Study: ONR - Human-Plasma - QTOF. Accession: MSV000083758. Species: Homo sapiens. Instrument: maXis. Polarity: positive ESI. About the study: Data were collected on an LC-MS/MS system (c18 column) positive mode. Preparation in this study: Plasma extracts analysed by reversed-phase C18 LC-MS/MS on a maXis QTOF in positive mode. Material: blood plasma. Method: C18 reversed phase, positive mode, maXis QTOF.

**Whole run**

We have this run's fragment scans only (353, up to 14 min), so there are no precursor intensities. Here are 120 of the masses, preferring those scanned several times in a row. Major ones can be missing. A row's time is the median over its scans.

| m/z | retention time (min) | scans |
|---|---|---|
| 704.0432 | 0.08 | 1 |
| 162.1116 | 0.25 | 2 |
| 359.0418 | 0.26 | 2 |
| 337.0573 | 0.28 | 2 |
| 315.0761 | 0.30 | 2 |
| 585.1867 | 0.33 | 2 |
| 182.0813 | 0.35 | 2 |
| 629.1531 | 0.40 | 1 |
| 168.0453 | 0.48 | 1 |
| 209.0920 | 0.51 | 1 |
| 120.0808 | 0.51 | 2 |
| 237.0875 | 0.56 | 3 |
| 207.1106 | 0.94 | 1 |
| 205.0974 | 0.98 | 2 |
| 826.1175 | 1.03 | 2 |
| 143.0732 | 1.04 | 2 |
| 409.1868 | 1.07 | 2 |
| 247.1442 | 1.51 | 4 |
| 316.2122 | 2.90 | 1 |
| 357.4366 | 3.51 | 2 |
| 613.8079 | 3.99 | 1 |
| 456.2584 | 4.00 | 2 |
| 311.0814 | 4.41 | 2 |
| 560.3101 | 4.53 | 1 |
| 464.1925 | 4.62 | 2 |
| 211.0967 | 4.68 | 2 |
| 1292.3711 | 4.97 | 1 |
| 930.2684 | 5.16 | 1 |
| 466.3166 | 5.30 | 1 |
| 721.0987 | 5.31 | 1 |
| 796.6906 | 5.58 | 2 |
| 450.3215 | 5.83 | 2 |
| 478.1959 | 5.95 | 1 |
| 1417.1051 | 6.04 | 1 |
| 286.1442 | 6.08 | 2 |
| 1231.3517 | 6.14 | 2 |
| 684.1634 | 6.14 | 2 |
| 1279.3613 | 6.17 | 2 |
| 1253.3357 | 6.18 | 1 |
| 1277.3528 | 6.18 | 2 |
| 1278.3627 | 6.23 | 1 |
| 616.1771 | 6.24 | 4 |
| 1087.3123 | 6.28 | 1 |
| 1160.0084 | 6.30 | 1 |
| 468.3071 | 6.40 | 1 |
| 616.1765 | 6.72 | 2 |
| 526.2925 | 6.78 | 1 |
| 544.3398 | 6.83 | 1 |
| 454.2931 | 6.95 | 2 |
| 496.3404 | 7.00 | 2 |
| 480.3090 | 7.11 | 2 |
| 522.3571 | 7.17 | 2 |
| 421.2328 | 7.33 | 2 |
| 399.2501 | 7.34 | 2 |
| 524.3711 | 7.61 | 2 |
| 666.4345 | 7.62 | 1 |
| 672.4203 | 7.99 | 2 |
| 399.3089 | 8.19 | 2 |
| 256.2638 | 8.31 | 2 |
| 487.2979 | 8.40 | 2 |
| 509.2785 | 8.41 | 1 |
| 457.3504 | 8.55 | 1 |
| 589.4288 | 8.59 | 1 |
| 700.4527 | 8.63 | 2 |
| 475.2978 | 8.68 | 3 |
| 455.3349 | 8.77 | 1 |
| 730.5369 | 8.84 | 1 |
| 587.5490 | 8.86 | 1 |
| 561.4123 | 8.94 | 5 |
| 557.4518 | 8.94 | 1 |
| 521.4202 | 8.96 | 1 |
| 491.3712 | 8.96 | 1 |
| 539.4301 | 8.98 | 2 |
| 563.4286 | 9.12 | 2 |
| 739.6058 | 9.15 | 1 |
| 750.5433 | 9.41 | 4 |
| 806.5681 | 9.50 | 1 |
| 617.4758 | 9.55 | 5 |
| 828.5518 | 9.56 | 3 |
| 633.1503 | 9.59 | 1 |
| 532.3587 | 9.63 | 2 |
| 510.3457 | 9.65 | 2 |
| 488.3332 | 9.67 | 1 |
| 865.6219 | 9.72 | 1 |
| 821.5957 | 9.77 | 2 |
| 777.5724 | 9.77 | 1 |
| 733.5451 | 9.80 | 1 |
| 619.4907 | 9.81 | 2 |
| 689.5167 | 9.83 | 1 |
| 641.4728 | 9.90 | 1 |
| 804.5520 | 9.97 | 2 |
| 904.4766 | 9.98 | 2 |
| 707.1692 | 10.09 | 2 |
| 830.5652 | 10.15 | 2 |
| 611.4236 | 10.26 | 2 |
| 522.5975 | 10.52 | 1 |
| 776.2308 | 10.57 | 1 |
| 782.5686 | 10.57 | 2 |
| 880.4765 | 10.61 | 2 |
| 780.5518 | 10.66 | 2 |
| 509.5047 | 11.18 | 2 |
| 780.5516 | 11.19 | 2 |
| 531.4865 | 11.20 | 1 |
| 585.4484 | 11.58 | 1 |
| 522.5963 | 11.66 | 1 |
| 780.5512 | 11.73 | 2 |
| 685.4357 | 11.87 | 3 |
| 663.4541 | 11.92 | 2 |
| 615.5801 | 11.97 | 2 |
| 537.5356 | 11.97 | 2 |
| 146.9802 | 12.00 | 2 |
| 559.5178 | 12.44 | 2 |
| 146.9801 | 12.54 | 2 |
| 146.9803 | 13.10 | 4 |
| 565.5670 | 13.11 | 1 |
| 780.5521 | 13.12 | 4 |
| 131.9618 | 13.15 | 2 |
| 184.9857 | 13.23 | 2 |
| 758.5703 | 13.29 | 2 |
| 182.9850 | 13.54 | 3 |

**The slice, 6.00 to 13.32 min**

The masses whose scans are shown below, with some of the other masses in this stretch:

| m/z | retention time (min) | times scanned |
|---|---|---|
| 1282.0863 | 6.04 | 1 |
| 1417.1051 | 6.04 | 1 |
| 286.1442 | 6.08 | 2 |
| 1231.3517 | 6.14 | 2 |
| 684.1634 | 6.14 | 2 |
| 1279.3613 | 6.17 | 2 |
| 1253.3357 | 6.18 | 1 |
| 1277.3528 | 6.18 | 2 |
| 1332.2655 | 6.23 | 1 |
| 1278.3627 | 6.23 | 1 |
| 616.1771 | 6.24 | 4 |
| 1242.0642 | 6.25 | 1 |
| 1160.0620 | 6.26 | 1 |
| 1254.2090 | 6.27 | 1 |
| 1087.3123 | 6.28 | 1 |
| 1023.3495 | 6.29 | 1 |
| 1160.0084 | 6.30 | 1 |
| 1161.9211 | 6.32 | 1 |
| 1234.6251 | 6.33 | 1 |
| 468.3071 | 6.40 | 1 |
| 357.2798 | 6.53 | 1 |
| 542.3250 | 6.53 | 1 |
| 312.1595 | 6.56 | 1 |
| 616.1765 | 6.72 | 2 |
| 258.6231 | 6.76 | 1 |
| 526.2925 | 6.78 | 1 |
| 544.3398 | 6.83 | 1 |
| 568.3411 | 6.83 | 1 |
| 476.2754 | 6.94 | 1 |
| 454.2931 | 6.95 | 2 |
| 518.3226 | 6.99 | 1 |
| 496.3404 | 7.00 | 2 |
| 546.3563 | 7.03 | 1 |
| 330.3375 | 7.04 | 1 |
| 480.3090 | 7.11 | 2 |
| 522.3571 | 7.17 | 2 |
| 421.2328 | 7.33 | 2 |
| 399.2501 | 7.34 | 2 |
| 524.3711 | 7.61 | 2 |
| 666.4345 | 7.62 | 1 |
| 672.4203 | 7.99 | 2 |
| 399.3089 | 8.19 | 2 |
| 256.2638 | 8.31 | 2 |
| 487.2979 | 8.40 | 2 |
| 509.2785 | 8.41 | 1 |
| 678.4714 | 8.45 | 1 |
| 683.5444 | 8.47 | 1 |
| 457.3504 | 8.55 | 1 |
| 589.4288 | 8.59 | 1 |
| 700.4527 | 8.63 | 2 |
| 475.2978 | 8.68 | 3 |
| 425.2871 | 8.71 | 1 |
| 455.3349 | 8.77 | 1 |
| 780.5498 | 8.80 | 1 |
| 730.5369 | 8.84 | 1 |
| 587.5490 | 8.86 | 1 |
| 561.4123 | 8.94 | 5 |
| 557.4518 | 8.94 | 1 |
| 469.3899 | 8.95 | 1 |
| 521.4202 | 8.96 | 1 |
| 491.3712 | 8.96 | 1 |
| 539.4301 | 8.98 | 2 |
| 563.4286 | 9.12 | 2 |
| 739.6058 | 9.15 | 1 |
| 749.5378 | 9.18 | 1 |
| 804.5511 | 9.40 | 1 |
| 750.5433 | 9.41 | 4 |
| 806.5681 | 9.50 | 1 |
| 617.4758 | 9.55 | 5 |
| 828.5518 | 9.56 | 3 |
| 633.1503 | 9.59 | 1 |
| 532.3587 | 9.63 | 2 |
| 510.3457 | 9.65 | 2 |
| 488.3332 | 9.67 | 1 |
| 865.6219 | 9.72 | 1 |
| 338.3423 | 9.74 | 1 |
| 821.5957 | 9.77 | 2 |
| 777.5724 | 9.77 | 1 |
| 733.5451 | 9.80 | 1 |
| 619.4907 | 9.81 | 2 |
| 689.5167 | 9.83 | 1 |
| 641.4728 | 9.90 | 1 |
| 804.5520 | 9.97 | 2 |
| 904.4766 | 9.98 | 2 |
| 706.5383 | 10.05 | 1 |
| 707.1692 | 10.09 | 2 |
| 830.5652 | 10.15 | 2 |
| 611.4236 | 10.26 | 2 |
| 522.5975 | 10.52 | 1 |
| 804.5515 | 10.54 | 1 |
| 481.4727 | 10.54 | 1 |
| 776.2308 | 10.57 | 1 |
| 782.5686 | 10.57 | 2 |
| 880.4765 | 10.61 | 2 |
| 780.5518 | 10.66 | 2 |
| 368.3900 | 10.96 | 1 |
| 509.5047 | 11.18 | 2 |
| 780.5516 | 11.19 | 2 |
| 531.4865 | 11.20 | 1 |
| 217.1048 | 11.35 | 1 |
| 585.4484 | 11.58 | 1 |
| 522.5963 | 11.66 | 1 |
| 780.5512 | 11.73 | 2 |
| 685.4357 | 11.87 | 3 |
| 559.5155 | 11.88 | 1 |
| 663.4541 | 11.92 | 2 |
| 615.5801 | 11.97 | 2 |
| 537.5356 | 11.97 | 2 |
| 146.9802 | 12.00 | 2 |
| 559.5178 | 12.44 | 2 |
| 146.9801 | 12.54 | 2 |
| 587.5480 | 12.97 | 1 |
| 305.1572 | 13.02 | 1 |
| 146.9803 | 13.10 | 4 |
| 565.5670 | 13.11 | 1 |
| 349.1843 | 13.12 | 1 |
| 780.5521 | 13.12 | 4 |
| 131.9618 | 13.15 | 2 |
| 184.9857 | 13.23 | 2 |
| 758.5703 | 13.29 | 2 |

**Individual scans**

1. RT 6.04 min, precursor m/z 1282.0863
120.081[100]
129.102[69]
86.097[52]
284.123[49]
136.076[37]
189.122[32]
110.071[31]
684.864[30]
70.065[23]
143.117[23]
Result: Low-mass fragments fit 136.076 C8H10NO+, 120.081 C8H10N+, 110.071 C5H8N3+, 86.097 C5H12N+, 70.065 C4H8N+. Possible markers: 136.076 (tyrosine immonium), 120.081 (phenylalanine immonium), 110.071 (histidine immonium).

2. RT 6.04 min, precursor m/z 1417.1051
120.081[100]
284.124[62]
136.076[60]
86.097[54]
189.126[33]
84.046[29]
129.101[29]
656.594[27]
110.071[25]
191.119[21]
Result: Low-mass fragments fit 136.076 C8H10NO+, 120.081 C8H10N+, 110.071 C5H8N3+, 86.097 C5H12N+. Possible markers: 136.076 (tyrosine immonium), 120.081 (phenylalanine immonium), 110.071 (histidine immonium).

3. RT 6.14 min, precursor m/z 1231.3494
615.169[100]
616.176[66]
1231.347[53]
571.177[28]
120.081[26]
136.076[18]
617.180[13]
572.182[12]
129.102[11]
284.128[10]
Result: Possibly a dimer of the ion at 616.176. Low-mass fragments fit 136.076 C8H10NO+, 120.081 C8H10N+. Possible markers: 136.076 (tyrosine immonium), 120.081 (phenylalanine immonium).

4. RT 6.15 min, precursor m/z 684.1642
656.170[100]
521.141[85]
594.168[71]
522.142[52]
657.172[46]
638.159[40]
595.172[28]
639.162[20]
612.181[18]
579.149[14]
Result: Losses from the precursor: CO to 656.170, CH2O2 to 638.159.

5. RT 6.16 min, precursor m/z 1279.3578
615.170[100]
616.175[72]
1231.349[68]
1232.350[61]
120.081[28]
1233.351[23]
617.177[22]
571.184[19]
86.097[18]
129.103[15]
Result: Losses from the precursor: CH2O2 to 1233.351. Low-mass fragments fit 129.103 C6H13N2O+, 120.081 C8H10N+, 86.097 C5H12N+. Possible markers: 120.081 (phenylalanine immonium), 86.097 (leucine or isoleucine immonium).

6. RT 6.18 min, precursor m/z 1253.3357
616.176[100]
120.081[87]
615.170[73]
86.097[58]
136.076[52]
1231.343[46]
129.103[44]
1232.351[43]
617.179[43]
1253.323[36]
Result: Low-mass fragments fit 136.076 C8H10NO+, 129.103 C6H13N2O+, 120.081 C8H10N+, 86.097 C5H12N+. Possible markers: 136.076 (tyrosine immonium), 120.081 (phenylalanine immonium), 86.097 (leucine or isoleucine immonium).

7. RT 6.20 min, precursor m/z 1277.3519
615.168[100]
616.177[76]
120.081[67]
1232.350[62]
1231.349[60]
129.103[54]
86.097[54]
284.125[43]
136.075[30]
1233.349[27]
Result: Losses from the precursor: CH2O2 to 1231.349. Low-mass fragments fit 129.103 C6H13N2O+, 120.081 C8H10N+, 86.097 C5H12N+. Possible markers: 120.081 (phenylalanine immonium).

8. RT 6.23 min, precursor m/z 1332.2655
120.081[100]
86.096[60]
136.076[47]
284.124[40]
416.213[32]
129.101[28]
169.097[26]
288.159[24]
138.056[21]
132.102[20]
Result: Low-mass fragments fit 136.076 C8H10NO+, 132.102 C6H14NO2+, 120.081 C8H10N+, 86.096 C5H12N+. Possible markers: 136.076 (tyrosine immonium), 120.081 (phenylalanine immonium), 86.096 (leucine or isoleucine immonium).

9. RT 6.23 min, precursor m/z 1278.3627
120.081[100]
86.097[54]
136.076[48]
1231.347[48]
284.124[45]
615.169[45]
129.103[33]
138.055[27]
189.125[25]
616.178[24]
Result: Low-mass fragments fit 136.076 C8H10NO+, 129.103 C6H13N2O+, 120.081 C8H10N+, 86.097 C5H12N+. Possible markers: 136.076 (tyrosine immonium), 120.081 (phenylalanine immonium).

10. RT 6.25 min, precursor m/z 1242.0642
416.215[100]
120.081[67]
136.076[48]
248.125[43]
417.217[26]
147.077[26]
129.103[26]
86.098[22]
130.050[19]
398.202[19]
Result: Low-mass fragments fit 147.077 C5H11N2O3+, 130.050 C5H8NO3+, 129.103 C6H13N2O+, 120.081 C8H10N+. Possible markers: 120.081 (phenylalanine immonium).

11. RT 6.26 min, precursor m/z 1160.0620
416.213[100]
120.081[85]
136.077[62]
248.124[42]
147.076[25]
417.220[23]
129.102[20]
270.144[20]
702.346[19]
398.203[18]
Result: Low-mass fragments fit 147.076 C5H11N2O3+, 136.077 C8H10NO+, 120.081 C8H10N+. Possible markers: 136.077 (tyrosine immonium), 120.081 (phenylalanine immonium).

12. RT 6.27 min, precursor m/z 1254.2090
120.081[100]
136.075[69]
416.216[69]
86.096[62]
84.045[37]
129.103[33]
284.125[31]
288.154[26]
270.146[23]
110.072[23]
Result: Low-mass fragments fit 129.103 C6H13N2O+, 120.081 C8H10N+. Possible markers: 120.081 (phenylalanine immonium).

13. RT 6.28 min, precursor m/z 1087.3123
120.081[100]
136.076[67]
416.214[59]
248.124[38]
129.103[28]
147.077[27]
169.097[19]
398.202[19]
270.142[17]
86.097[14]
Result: Low-mass fragments fit 147.077 C5H11N2O3+, 136.076 C8H10NO+, 129.103 C6H13N2O+, 120.081 C8H10N+, 86.097 C5H12N+. Possible markers: 136.076 (tyrosine immonium), 120.081 (phenylalanine immonium).

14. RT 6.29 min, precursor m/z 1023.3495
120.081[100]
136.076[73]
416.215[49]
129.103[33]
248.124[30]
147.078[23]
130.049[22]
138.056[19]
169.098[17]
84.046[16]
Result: Low-mass fragments fit 138.056 C7H8NO2+, 129.103 C6H13N2O+, 120.081 C8H10N+. Possible markers: 120.081 (phenylalanine immonium).

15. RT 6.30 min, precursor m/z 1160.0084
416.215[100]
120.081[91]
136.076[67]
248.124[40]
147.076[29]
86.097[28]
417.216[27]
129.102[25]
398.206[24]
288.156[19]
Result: Low-mass fragments fit 147.076 C5H11N2O3+, 136.076 C8H10NO+, 129.102 C6H13N2O+, 120.081 C8H10N+, 86.097 C5H12N+. Possible markers: 136.076 (tyrosine immonium), 120.081 (phenylalanine immonium), 86.097 (leucine or isoleucine immonium).

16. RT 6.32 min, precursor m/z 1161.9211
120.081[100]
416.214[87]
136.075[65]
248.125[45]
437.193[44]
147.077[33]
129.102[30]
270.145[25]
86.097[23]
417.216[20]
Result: Low-mass fragments fit 120.081 C8H10N+. Possible markers: 120.081 (phenylalanine immonium).

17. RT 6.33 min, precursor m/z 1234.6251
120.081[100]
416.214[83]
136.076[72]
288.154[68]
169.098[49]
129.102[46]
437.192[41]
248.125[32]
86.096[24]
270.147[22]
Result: Low-mass fragments fit 136.076 C8H10NO+, 129.102 C6H13N2O+, 120.081 C8H10N+, 86.096 C5H12N+. Possible markers: 136.076 (tyrosine immonium), 120.081 (phenylalanine immonium), 86.096 (leucine or isoleucine immonium).

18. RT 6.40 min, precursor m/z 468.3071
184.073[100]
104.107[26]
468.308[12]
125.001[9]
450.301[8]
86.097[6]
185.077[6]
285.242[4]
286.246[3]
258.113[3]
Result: Assigned product ions: 184.073 C5H15NO4P+, 125.001 C2H6O4P+, 104.107 C5H14NO+, 86.097 C5H12N+. [M+H]+ of LPC 14:0, C22H46NO7P (rule-based lipid annotation).

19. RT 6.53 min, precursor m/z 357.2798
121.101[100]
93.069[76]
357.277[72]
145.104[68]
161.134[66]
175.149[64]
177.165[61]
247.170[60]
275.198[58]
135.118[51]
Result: Assigned product ions: 247.170 C16H23O2+, 121.101 C9H13+, 93.069 C7H9+. Best ion formula, uncertain: C24H37O2+.

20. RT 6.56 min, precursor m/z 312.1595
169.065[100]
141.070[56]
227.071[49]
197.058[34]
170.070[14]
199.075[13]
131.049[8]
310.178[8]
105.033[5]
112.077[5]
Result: Fragment formulas: 227.071 C14H11O3+, 169.065 C12H9O+, 141.070 C11H9+. The ion is C19H22NO3+. Class: Benzodioxoles.

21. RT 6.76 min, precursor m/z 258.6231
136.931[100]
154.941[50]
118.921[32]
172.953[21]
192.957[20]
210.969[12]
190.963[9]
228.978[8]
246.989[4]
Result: Likely inorganic or metal-containing ion.

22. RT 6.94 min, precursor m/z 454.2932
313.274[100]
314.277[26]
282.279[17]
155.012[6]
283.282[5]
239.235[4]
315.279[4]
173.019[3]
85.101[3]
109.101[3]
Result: Assigned product ions: 313.274 C19H37O3+, 282.279 C18H36NO+. Fragments are those of a lysophosphatidylethanolamine. Mass fits LPE 16:0, C21H44NO7P, as [M+H]+.

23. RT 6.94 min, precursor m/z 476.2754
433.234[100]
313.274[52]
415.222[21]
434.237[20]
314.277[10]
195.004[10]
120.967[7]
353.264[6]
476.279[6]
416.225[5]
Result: Appears at about the same time as scan 22, and the two masses fit one molecule, C21H44NO7P, as [M+H]+ there and [M+Na]+ here. Fragments: 433.234 C19H39NaO7P+, 415.222 C19H37NaO6P+, 313.274 C19H37O3+, 195.004 C3H9NaO6P+. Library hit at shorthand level: LPE 16:0 | C21H44NO7P | [M+Na]+. Class: lysophosphatidylethanolamine.

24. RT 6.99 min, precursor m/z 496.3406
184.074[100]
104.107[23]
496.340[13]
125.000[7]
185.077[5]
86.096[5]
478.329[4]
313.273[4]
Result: Assigned ions: 184.074 C5H15NO4P+, 104.107 C5H14NO+. LPC 16:0, C24H50NO7P, [M+H]+; lysophosphatidylcholine by its class-specific fragments. Branching and the place of the chain on the backbone are not determined.

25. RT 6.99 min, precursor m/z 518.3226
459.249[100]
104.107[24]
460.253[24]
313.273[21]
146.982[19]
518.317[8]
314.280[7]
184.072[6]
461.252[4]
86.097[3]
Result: Comes out with scan 24, and together they fit one molecule, C24H50NO7P, as [M+H]+ there and [M+Na]+ here. Assigned product ions: 459.249 C21H41NaO7P+, 313.273 C19H37O3+, 146.982 C2H5NaO4P+, 104.107 C5H14NO+, 86.097 C5H12N+. [M+Na]+ of C24H50NO7P. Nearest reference: LPC 16:0; the fit is partial. Belongs to lysophosphatidylcholine.

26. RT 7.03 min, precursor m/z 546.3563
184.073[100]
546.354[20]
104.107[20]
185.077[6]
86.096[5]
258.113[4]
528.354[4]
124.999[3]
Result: Assigned ions: 258.113 C15H16NO3+, 184.073 C5H15NO4P+, 104.107 C5H14NO+, 86.096 C5H12N+. [M+H]+ of LPC 20:3, C28H52NO7P (rule-based lipid annotation).

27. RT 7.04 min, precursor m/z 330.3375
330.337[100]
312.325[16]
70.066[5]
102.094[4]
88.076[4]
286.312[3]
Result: Fragment formulas: 312.325 C20H42NO+, 88.076 C4H10NO+, 70.066 C4H8N+. The ion is C20H44NO2+.

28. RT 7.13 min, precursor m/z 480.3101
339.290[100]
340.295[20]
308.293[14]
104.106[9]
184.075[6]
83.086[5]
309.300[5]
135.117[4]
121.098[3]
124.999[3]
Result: Losses from the precursor: C2H8NO4P to 339.290. The ion is C23H47NO7P+. Class: Glycerophospholipids. A better scan would help confirm this.

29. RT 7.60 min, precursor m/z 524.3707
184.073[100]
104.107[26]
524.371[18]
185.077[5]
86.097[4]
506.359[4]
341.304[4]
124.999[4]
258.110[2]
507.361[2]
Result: Assigned product ions: 184.073 C5H15NO4P+, 104.107 C5H14NO+, 86.097 C5H12N+. Lipid: LPC 18:0 (C26H54NO7P, [M+H]+).

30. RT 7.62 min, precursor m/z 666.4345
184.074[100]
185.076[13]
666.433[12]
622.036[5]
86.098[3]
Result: Tentatively the lipid PC 25:1;O2 (C33H64NO10P, [M+H]+).

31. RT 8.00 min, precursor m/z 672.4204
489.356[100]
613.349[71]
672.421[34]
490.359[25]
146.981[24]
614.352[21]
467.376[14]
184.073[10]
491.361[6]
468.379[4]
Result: Peaks explained: 613.349 C30H55NaO9P+, 146.981 C2H5NaO4P+. [M+Na]+ of PC 25:1;O, C33H64NO9P.

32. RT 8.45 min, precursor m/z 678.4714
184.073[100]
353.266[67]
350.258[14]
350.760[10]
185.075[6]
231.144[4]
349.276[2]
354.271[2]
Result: Ion C35H69NO9P+, likely [M+H]+ of C35H68NO9P; structure open. Class: Glycerophospholipids.

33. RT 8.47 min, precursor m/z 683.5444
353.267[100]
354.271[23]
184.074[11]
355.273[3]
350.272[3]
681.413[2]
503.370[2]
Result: The ion is C38H76NaO8+.

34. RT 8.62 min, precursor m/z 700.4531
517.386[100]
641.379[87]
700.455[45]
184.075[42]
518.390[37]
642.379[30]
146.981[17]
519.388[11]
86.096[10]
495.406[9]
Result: Losses from the precursor: C3H9N to 641.379. Fragment formulas: 641.379 C32H59NaO9P+, 517.386 C30H54NaO5+, 146.981 C2H5NaO4P+. Ion C35H68NNaO9P+, likely [M+Na]+ of C35H68NO9P; structure open. Class: Glycerophospholipids.

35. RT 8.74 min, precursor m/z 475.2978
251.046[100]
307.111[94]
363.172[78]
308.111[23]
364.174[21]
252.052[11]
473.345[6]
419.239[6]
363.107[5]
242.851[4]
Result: Assigned product ions: 363.172 C20H28O4P+, 307.111 C16H20O4P+, 251.046 C12H12O4P+. Ion C28H44O4P+, likely [M+H]+ of C28H43O4P; structure open. Class: Organic phosphoric acids and derivatives.

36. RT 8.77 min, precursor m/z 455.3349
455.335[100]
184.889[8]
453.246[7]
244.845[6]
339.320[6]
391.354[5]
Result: The ion is C24H48NaO6+. Another ion of the same compound would help confirm this.

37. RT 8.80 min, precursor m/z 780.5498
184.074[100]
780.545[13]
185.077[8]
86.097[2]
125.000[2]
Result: Ion C44H79NO8P+, likely [M+H]+ of C44H78NO8P; structure open. Class: Glycerophospholipids.

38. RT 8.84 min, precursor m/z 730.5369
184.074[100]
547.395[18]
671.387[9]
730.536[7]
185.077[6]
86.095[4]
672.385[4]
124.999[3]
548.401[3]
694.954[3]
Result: Level 3: PC 32:2 | C40H76NO8P | [M+H]+.

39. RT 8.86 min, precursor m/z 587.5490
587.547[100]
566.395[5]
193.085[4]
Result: The ion is C36H72N2NaO2+. Another ion of the same compound would help confirm this.

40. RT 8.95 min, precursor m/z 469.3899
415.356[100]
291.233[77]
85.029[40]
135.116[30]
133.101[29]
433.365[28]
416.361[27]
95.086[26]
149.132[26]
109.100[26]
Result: Best ion formula, uncertain: C28H53O5+. A better scan would help confirm this.

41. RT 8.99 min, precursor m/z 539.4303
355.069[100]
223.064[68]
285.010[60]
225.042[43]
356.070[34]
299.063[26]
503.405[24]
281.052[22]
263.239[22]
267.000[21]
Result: Unknown.

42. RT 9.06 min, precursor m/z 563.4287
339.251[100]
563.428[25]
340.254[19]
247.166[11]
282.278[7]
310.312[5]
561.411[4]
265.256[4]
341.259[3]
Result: Ion C32H60NaO6+, likely [M+Na]+ of C32H60O6; structure open. A better scan would help confirm this.

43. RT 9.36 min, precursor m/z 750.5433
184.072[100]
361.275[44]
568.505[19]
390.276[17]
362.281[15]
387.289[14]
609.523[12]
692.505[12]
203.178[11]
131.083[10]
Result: The ion is C43H77NO7P+. Class: Glycerophospholipids.

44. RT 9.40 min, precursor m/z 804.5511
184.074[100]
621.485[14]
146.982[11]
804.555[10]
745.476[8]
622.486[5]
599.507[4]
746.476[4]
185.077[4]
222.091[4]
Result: [M+H]+ of PC 38:7, C46H78NO8P.

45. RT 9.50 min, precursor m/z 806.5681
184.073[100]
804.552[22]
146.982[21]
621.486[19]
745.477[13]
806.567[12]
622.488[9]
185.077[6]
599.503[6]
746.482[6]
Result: Fragments: 599.503 C39H67O4+, 184.073 C5H15NO4P+. Ion C46H81NO8P+, likely [M+H]+ of C46H80NO8P; structure open. Class: Glycerophospholipids.

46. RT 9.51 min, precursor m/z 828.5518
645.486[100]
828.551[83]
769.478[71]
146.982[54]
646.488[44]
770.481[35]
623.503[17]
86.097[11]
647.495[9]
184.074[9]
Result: Elutes with scan 45, and the two masses fit one molecule, C46H80NO8P, as [M+H]+ there and [M+Na]+ here. So this ion is probably C46H80NNaO8P+.

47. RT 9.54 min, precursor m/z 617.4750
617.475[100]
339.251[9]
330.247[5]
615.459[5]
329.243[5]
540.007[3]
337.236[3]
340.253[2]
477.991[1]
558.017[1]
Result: Best ion formula, uncertain: C36H66NaO6+. A better scan would help confirm this.

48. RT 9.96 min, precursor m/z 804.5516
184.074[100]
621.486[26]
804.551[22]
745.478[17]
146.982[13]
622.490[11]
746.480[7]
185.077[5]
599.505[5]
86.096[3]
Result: Peaks explained: 745.478 C43H70O8P+, 599.505 C39H67O4+, 184.074 C5H15NO4P+. [M+H]+ of PC 38:7, C46H78NO8P.

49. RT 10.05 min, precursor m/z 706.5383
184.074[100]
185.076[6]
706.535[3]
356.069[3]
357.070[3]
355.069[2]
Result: phosphatidylcholine; PC 30:0; C38H76NO8P; [M+H]+.

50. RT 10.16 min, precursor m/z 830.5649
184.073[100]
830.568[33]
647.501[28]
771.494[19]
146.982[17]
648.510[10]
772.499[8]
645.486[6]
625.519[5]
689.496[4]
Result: Assigned product ions: 771.494 C43H73NaO8P+, 146.982 C2H5NaO4P+. The ion is C46H82NNaO8P+. Class: Glycerophospholipids.

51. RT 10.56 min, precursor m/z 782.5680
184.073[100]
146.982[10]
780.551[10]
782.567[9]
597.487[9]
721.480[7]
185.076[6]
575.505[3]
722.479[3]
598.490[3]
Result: Best ion formula, uncertain: C44H81NO8P+. Class: Glycerophospholipids.

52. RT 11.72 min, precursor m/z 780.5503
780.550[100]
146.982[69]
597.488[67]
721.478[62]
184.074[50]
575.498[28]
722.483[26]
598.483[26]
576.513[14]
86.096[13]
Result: Assigned ions: 721.478 C39H71NaO8P+, 146.982 C2H5NaO4P+. Ion C42H80NNaO8P+, likely [M+Na]+ of C42H80NO8P; structure open. Class: Glycerophospholipids.

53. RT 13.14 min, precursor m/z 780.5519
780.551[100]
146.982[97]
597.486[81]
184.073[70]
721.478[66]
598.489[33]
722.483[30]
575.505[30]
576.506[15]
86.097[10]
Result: Losses from the precursor: C3H9N to 721.478. Tentatively the lipid PC 34:2 (C42H80NO8P, [M+Na]+).

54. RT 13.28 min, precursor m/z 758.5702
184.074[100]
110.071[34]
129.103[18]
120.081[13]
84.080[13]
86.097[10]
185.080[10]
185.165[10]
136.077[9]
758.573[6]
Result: Peaks explained: 184.074 C5H15NO4P+, 120.081 C8H10N+, 86.097 C5H12N+. Lipid: PC 34:2 (C42H80NO8P, [M+H]+).

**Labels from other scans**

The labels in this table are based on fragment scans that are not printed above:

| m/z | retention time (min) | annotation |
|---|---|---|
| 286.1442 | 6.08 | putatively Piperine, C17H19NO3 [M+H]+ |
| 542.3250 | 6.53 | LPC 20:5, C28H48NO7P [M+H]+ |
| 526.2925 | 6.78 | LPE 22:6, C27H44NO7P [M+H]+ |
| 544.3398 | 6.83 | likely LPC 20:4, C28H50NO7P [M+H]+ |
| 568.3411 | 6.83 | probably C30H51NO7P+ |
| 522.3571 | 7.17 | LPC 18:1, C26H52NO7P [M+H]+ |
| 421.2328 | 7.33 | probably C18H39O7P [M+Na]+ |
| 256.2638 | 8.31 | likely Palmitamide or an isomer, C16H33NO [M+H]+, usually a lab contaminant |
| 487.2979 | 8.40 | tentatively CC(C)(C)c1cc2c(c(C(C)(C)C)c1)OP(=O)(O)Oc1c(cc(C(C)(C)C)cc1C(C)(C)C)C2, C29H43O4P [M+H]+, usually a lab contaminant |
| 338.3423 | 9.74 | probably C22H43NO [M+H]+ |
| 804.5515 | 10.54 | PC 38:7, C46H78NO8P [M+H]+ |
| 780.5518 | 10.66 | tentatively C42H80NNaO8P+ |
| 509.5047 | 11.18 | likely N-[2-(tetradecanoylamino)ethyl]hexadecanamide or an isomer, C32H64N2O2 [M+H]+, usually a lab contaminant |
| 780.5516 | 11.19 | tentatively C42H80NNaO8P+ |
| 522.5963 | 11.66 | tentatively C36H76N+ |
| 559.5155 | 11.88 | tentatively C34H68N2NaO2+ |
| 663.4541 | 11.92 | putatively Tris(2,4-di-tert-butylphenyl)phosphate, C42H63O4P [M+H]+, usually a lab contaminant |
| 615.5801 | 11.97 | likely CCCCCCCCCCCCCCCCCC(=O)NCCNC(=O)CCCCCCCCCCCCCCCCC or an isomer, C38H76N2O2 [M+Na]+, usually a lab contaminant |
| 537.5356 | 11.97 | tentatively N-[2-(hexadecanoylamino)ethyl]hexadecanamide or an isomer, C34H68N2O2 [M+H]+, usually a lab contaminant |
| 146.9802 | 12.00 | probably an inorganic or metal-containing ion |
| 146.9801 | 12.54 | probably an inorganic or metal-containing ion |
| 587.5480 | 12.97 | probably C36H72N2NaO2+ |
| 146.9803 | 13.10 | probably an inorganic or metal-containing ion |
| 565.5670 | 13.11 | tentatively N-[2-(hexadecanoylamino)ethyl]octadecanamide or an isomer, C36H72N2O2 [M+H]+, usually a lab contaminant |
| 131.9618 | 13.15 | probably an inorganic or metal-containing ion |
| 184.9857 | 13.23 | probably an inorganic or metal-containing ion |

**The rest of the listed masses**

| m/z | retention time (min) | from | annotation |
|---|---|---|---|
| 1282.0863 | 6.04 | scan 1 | unknown |
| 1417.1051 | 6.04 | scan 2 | unknown |
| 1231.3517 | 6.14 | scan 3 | unknown |
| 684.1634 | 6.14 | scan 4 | unknown |
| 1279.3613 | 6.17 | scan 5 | unknown |
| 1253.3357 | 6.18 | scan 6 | unknown |
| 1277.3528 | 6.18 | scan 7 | unknown |
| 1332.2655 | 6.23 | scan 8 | unknown |
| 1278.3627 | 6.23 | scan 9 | unknown |
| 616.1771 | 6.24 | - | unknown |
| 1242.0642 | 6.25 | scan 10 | unknown |
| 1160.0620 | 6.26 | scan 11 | unknown |
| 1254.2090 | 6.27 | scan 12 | unknown |
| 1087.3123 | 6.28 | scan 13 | unknown |
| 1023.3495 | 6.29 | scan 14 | unknown |
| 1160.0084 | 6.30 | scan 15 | unknown |
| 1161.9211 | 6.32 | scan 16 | unknown |
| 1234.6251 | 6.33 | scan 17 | unknown |
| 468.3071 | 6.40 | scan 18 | LPC 14:0, C22H46NO7P [M+H]+ |
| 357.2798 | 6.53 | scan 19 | tentatively C24H37O2+ |
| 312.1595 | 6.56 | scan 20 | C19H22NO3+ |
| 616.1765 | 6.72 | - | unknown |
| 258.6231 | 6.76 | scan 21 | probably an inorganic or metal-containing ion |
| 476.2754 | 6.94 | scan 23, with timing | probably [M+Na]+ of the molecule that gives 454.2931 (LPE 16:0) |
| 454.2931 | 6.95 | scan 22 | LPE 16:0, C21H44NO7P [M+H]+ |
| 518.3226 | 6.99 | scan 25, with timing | probably [M+Na]+ of the molecule that gives 496.3404 (LPC 16:0) |
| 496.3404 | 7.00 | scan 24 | LPC 16:0, C24H50NO7P [M+H]+ |
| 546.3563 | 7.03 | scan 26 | LPC 20:3, C28H52NO7P [M+H]+ |
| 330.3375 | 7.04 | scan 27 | C20H44NO2+ |
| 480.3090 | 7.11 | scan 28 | probably C23H47NO7P+ |
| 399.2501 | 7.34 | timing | probably [M+H]+ of the molecule that gives 421.2328 (C18H39O7P) |
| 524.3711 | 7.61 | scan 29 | LPC 18:0, C26H54NO7P [M+H]+ |
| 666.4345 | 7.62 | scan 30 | tentatively PC 25:1;O2, C33H64NO10P [M+H]+ |
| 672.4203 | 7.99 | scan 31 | PC 25:1;O, C33H64NO9P [M+Na]+ |
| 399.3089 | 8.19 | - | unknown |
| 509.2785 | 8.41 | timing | probably [M+Na]+ of the molecule that gives 487.2979 (C29H43O4P), usually a lab contaminant |
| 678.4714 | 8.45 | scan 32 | probably C35H68NO9P [M+H]+ |
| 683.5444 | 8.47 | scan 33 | C38H76NaO8+ |
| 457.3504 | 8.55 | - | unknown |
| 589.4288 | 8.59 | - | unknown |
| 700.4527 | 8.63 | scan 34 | probably C35H68NO9P [M+Na]+ |
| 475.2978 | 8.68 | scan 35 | probably C28H43O4P [M+H]+ |
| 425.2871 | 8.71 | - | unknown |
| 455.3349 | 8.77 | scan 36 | probably C24H48NaO6+ |
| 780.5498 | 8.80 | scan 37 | probably C44H78NO8P [M+H]+ |
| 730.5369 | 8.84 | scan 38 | PC 32:2, C40H76NO8P [M+H]+ |
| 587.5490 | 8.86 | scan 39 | probably C36H72N2NaO2+ |
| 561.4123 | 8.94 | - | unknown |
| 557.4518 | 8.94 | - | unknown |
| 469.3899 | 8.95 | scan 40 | tentatively C28H53O5+ |
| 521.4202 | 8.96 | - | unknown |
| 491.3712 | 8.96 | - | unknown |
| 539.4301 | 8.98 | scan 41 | unknown |
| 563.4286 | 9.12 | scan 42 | probably C32H60O6 [M+Na]+ |
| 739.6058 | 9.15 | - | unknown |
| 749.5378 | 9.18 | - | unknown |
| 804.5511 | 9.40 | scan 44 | PC 38:7, C46H78NO8P [M+H]+ |
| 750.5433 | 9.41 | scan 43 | C43H77NO7P+ |
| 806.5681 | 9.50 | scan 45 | probably C46H80NO8P [M+H]+ |
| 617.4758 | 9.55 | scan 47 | tentatively C36H66NaO6+ |
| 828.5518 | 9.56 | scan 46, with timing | probably [M+Na]+ of the molecule that gives 806.5681 (C46H80NO8P) |
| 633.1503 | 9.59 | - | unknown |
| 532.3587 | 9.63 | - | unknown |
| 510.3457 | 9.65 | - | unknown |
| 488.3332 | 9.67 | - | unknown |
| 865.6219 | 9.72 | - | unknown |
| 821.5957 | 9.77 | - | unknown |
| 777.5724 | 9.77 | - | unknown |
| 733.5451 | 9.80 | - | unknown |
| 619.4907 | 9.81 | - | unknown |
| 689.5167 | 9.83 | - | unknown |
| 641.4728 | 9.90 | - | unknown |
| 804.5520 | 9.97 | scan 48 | PC 38:7, C46H78NO8P [M+H]+ |
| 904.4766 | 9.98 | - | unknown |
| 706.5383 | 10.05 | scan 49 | PC 30:0, C38H76NO8P [M+H]+ |
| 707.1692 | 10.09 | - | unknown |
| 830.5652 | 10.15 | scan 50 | C46H82NNaO8P+ |
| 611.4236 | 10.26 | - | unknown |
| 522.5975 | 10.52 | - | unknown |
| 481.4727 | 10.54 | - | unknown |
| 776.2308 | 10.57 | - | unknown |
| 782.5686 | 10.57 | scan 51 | tentatively C44H81NO8P+ |
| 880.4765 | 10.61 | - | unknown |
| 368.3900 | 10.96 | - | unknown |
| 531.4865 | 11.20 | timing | probably [M+Na]+ of the molecule that gives 509.5047 (C32H64N2O2), usually a lab contaminant |
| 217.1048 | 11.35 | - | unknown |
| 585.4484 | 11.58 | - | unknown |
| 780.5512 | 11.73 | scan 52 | probably C42H80NO8P [M+Na]+ |
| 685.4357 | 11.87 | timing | probably [M+Na]+ of the molecule that gives 663.4541 (putatively Tris(2,4-di-tert-butylphenyl)phosphate), usually a lab contaminant |
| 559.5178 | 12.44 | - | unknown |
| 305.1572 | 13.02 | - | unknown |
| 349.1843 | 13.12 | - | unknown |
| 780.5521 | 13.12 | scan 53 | tentatively PC 34:2, C42H80NO8P [M+Na]+ |
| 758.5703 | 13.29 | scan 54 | PC 34:2, C42H80NO8P [M+H]+ |

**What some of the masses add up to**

- At 6.95 min, 2 masses probably come from one molecule, LPE 16:0 (C21H44NO7P): 454.2931 [M+H]+ and 476.2754 [M+Na]+.
- At 7.00 min, 2 masses probably come from one molecule, LPC 16:0 (C24H50NO7P): 496.3404 [M+H]+ and 518.3226 [M+Na]+.
- At 7.33 min, 2 masses probably come from one molecule, C18H39O7P: 421.2328 [M+Na]+ and 399.2501 [M+H]+.
- At 8.40 min, 2 masses probably come from one molecule, tentatively CC(C)(C)c1cc2c(c(C(C)(C)C)c1)OP(=O)(O)Oc1c(cc(C(C)(C)C)cc1C(C)(C)C)C2 (C29H43O4P), usually a lab contaminant: 487.2979 [M+H]+ and 509.2785 [M+Na]+.
- At 9.50 min, 2 masses probably come from one molecule, C46H80NO8P: 806.5681 [M+H]+ and 828.5518 [M+Na]+.
- At 11.18 min, 2 masses probably come from one molecule, likely N-[2-(tetradecanoylamino)ethyl]hexadecanamide or an isomer (C32H64N2O2), usually a lab contaminant: 509.5047 [M+H]+ and 531.4865 [M+Na]+.
- At 11.92 min, 2 masses probably come from one molecule, putatively Tris(2,4-di-tert-butylphenyl)phosphate (C42H63O4P), usually a lab contaminant: 663.4541 [M+H]+ and 685.4357 [M+Na]+.